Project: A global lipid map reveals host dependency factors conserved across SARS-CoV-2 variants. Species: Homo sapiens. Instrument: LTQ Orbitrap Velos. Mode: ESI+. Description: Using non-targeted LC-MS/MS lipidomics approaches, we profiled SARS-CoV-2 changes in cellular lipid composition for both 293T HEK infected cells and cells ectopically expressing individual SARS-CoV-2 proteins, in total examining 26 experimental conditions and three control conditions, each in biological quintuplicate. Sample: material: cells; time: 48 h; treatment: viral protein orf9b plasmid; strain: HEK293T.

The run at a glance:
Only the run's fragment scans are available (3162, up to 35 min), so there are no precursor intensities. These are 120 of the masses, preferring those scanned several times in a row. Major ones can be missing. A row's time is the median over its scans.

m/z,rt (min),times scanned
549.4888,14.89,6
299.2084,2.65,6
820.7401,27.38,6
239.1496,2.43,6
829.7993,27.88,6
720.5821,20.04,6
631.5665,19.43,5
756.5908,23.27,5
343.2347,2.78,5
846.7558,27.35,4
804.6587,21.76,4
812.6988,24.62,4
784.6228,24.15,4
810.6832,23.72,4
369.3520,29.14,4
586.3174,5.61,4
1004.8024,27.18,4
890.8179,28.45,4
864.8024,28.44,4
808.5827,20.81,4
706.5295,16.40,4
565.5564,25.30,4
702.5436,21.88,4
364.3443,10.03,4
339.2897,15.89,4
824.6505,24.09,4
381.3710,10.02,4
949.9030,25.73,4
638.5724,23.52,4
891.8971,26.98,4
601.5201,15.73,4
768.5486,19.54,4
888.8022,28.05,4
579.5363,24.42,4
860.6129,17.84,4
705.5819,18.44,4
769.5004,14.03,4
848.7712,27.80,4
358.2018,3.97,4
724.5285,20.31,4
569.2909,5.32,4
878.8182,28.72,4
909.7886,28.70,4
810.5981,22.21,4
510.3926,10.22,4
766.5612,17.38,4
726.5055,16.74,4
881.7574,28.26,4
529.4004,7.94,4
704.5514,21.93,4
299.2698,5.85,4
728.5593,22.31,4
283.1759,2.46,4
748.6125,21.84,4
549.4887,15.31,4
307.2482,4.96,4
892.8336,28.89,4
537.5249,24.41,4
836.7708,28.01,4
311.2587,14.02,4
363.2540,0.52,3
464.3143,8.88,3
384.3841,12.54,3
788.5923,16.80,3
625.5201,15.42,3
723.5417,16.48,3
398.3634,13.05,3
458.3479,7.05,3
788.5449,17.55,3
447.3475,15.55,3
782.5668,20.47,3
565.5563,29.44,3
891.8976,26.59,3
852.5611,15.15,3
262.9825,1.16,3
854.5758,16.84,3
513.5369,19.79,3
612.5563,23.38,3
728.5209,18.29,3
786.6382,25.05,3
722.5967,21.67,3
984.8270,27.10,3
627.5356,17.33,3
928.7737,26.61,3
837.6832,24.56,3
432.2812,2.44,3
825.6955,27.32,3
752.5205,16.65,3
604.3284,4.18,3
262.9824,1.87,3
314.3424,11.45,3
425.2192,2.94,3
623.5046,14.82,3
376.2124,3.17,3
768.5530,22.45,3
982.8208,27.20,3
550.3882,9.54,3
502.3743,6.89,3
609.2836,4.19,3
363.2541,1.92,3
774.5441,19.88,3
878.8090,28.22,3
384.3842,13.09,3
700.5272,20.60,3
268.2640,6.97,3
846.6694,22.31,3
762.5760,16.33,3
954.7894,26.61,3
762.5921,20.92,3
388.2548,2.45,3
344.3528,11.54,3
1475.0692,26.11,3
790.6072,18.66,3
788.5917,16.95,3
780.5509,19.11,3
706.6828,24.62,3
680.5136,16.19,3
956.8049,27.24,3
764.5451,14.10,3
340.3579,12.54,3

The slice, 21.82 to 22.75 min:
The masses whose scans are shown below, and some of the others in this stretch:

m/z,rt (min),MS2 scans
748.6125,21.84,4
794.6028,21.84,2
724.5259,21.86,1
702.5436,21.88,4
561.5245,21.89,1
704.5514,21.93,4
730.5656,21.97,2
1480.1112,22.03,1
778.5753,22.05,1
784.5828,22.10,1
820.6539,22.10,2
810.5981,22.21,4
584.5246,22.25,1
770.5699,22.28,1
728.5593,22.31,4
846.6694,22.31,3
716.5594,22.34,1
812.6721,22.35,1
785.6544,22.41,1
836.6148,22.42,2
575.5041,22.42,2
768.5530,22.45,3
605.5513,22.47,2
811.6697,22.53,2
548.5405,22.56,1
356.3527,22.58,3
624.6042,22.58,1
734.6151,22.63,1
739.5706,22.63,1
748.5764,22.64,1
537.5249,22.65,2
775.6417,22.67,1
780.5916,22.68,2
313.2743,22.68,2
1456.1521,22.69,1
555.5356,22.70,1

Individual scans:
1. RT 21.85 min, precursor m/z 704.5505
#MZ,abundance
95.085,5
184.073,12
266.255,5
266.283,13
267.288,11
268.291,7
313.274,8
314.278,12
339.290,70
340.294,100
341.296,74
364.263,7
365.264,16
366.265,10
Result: Best ion formula, uncertain: C39H77NO7P+. The selected precursor is its M+2 isotope peak.

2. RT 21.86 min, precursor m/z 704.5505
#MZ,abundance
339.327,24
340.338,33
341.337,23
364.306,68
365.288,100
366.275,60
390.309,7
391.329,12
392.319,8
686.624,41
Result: Best ion formula, uncertain: C39H77NO7P+. The selected precursor is its M+2 isotope peak.

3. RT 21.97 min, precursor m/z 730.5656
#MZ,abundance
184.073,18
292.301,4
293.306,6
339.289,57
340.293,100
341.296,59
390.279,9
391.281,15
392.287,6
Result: Best ion formula, uncertain: C41H79NO7P+. The selected precursor is its M+2 isotope peak.

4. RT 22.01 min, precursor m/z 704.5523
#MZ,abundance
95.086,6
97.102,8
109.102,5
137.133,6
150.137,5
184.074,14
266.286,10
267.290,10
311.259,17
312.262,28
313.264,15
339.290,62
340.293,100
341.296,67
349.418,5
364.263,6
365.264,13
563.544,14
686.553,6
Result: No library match. No formula scored well. Fragments with one fitting formula: 109.102 C8H13+, 97.102 C7H13+, 95.086 C7H11+.

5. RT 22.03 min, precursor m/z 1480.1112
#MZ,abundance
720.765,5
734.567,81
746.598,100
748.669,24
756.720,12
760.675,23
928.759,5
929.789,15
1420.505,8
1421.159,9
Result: Best ion formula, uncertain: C84H157N2O14P2+. This ion alone may not settle the call. Much of the strong signal is not assigned to this ion.

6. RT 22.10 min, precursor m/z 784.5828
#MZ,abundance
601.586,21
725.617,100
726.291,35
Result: Best ion formula, uncertain: C42H84NNaO8P+.

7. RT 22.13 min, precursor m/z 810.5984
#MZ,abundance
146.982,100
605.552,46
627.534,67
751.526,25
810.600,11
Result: Ion formula C44H86NNaO8P+; adduct and structure open. A better scan would help confirm this.
Fragment ions:
  m/z 810.600 C44H86NNaO8P+ (precursor)
  m/z 751.526 C41H77NaO8P+
  m/z 627.534 C39H72NaO4+
  m/z 605.552 C39H73O4+
  m/z 146.982 C2H5NaO4P+

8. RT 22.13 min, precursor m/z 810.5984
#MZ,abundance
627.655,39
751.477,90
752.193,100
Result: Ion formula C44H86NNaO8P+; adduct and structure open. A better scan would help confirm this. Much of the strong signal is not assigned to this ion.

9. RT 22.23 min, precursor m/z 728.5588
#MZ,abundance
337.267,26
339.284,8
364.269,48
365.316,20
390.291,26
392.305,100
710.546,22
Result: Best ion formula, uncertain: C41H79NO7P+.

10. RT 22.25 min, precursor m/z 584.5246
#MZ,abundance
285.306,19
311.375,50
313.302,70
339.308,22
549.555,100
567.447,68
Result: Best ion formula, uncertain: C35H70NO5+. A better scan would help confirm this. Much of the strong signal is not assigned to this ion.

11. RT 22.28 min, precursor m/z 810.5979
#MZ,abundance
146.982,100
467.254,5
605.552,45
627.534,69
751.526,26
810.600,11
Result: Best ion formula, uncertain: C44H86NNaO8P+. A better scan would help confirm this.
Fragment ions:
  m/z 810.600 C44H86NNaO8P+ (precursor)
  m/z 751.526 C41H77NaO8P+
  m/z 605.552 C39H73O4+
  m/z 467.254 C23H41NaO6P+
  m/z 146.982 C2H5NaO4P+

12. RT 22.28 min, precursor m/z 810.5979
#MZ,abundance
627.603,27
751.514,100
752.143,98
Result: Best ion formula, uncertain: C44H86NNaO8P+. A better scan would help confirm this.

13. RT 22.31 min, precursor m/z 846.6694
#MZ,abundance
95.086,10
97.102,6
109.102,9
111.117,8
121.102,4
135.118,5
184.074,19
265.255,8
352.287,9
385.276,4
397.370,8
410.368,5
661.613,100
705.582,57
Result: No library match. No formula scored well. Fragments with one fitting formula: 111.117 C8H15+, 109.102 C8H13+, 97.102 C7H13+, 95.086 C7H11+.

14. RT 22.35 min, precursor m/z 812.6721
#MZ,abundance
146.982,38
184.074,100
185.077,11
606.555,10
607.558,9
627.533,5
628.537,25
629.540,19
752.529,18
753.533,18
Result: Probably SM 42:3;O2, C47H91N2O6P, as [M+H]+. The selected precursor is its M+1 isotope peak.

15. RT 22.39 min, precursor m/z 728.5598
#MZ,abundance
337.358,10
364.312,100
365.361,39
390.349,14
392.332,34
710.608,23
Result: Best ion formula, uncertain: C41H79NO7P+. Class: Glycerophospholipids. A better scan would help confirm this.
Fragment ions:
  m/z 392.332 C28H42N+

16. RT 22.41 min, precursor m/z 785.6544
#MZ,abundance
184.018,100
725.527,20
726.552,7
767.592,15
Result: Best ion formula, uncertain: C45H90N2O6P+. A better scan would help confirm this.

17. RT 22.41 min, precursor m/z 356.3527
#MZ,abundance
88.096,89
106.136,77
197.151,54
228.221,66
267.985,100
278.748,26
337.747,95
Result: Ion formula C22H46NO2+; adduct and structure open. Much of the strong signal is not assigned to this ion.

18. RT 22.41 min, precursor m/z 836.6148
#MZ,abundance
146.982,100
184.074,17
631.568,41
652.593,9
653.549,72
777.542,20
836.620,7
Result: C46H88NNaO8P+; most likely C46H88NO8P as [M+Na]+. No structure assigned. A better scan would help confirm this.
Fragment ions:
  m/z 836.620 C46H88NNaO8P+ (precursor)
  m/z 777.542 C43H79NaO8P+
  m/z 631.568 C41H75O4+
  m/z 146.982 C2H5NaO4P+

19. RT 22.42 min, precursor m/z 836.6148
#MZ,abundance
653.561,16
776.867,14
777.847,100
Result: Best ion formula, uncertain: C46H88NNaO8P+. A better scan would help confirm this. Much of the strong signal is not assigned to this ion.

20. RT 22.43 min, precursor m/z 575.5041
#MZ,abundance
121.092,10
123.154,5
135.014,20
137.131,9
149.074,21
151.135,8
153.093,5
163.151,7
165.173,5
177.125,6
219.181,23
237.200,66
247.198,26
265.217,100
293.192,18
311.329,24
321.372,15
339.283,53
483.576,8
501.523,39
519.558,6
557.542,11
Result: Best ion formula, uncertain: C37H67O4+. Much of the strong signal is not assigned to this ion.

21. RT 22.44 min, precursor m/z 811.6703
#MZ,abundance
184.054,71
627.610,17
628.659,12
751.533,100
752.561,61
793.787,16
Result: Best ion formula, uncertain: C47H92N2O6P+. A better scan would help confirm this. Much of the strong signal is not assigned to this ion.

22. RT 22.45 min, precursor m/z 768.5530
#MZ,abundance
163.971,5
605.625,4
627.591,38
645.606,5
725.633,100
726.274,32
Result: Best ion formula, uncertain: C41H80NNaO8P+. A better scan would help confirm this. Much of the strong signal is not assigned to this ion.

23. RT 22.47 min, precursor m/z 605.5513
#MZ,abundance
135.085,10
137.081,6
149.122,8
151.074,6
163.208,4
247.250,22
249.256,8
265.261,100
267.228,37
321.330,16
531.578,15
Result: Ion formula C39H73O4+; adduct and structure open. A better scan would help confirm this. Much of the strong signal is not assigned to this ion.

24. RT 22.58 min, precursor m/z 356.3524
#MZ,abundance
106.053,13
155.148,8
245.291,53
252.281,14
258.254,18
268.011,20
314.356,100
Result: Best ion formula, uncertain: C22H46NO2+.

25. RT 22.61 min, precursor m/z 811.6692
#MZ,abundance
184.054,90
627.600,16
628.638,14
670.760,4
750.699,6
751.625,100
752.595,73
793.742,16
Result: Probably SM 42:3;O2, C47H91N2O6P, as [M+H]+. A better scan would help confirm this.
Fragment ions:
  m/z 752.595 C44H83NO6P+
  m/z 751.625 C45H86NO5P+•

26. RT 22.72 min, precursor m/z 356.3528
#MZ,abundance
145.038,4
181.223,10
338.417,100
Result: Ion formula C22H46NO2+; adduct and structure open. Much of the strong signal is not assigned to this ion.

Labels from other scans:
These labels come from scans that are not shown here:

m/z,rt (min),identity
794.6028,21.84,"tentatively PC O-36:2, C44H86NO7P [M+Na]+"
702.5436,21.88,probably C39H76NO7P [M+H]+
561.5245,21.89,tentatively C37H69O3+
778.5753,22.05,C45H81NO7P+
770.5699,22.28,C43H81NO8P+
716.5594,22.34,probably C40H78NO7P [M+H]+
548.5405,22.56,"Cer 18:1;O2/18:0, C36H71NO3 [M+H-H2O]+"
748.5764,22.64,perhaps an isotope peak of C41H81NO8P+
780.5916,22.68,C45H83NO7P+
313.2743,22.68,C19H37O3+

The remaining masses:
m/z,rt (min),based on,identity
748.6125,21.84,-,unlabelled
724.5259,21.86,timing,probably [M+Na]+ of the molecule that gives 702.5436 (C39H76NO7P)
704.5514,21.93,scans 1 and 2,perhaps an isotope peak of C39H77NO7P+
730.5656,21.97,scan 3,perhaps an isotope peak of C41H79NO7P+
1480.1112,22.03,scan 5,tentatively C84H157N2O14P2+ (the spectrum may be mixed)
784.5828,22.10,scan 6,tentatively C42H84NNaO8P+
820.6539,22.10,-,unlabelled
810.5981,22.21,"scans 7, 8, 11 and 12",probably C44H86NNaO8P+
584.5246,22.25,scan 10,tentatively C35H70NO5+ (the spectrum may be mixed)
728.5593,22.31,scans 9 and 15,tentatively C41H79NO7P+
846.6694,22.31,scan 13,unlabelled
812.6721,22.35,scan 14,perhaps an isotope peak of C47H92N2O6P+
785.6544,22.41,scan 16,tentatively C45H90N2O6P+
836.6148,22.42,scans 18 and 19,probably C46H88NO8P [M+Na]+
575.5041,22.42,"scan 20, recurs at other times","tentatively C37H67O4+ (the spectrum may be mixed) (perhaps background, or a peak's tail)"
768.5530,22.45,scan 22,tentatively C41H80NNaO8P+ (the spectrum may be mixed)
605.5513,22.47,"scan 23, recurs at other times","probably C39H73O4+ (the spectrum may be mixed) (perhaps background, or a peak's tail)"
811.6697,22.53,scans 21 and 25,"likely SM 42:3;O2, C47H91N2O6P [M+H]+"
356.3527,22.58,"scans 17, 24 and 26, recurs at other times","probably C22H46NO2+ (the spectrum may be mixed) (perhaps background, or a peak's tail)"
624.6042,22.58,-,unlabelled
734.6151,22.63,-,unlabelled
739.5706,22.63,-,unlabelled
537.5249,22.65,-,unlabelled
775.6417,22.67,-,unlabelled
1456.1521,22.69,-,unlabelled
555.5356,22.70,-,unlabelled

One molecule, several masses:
- At 21.88 min, 2 masses probably come from one molecule, C39H76NO7P: 702.5436 [M+H]+ and 724.5259 [M+Na]+.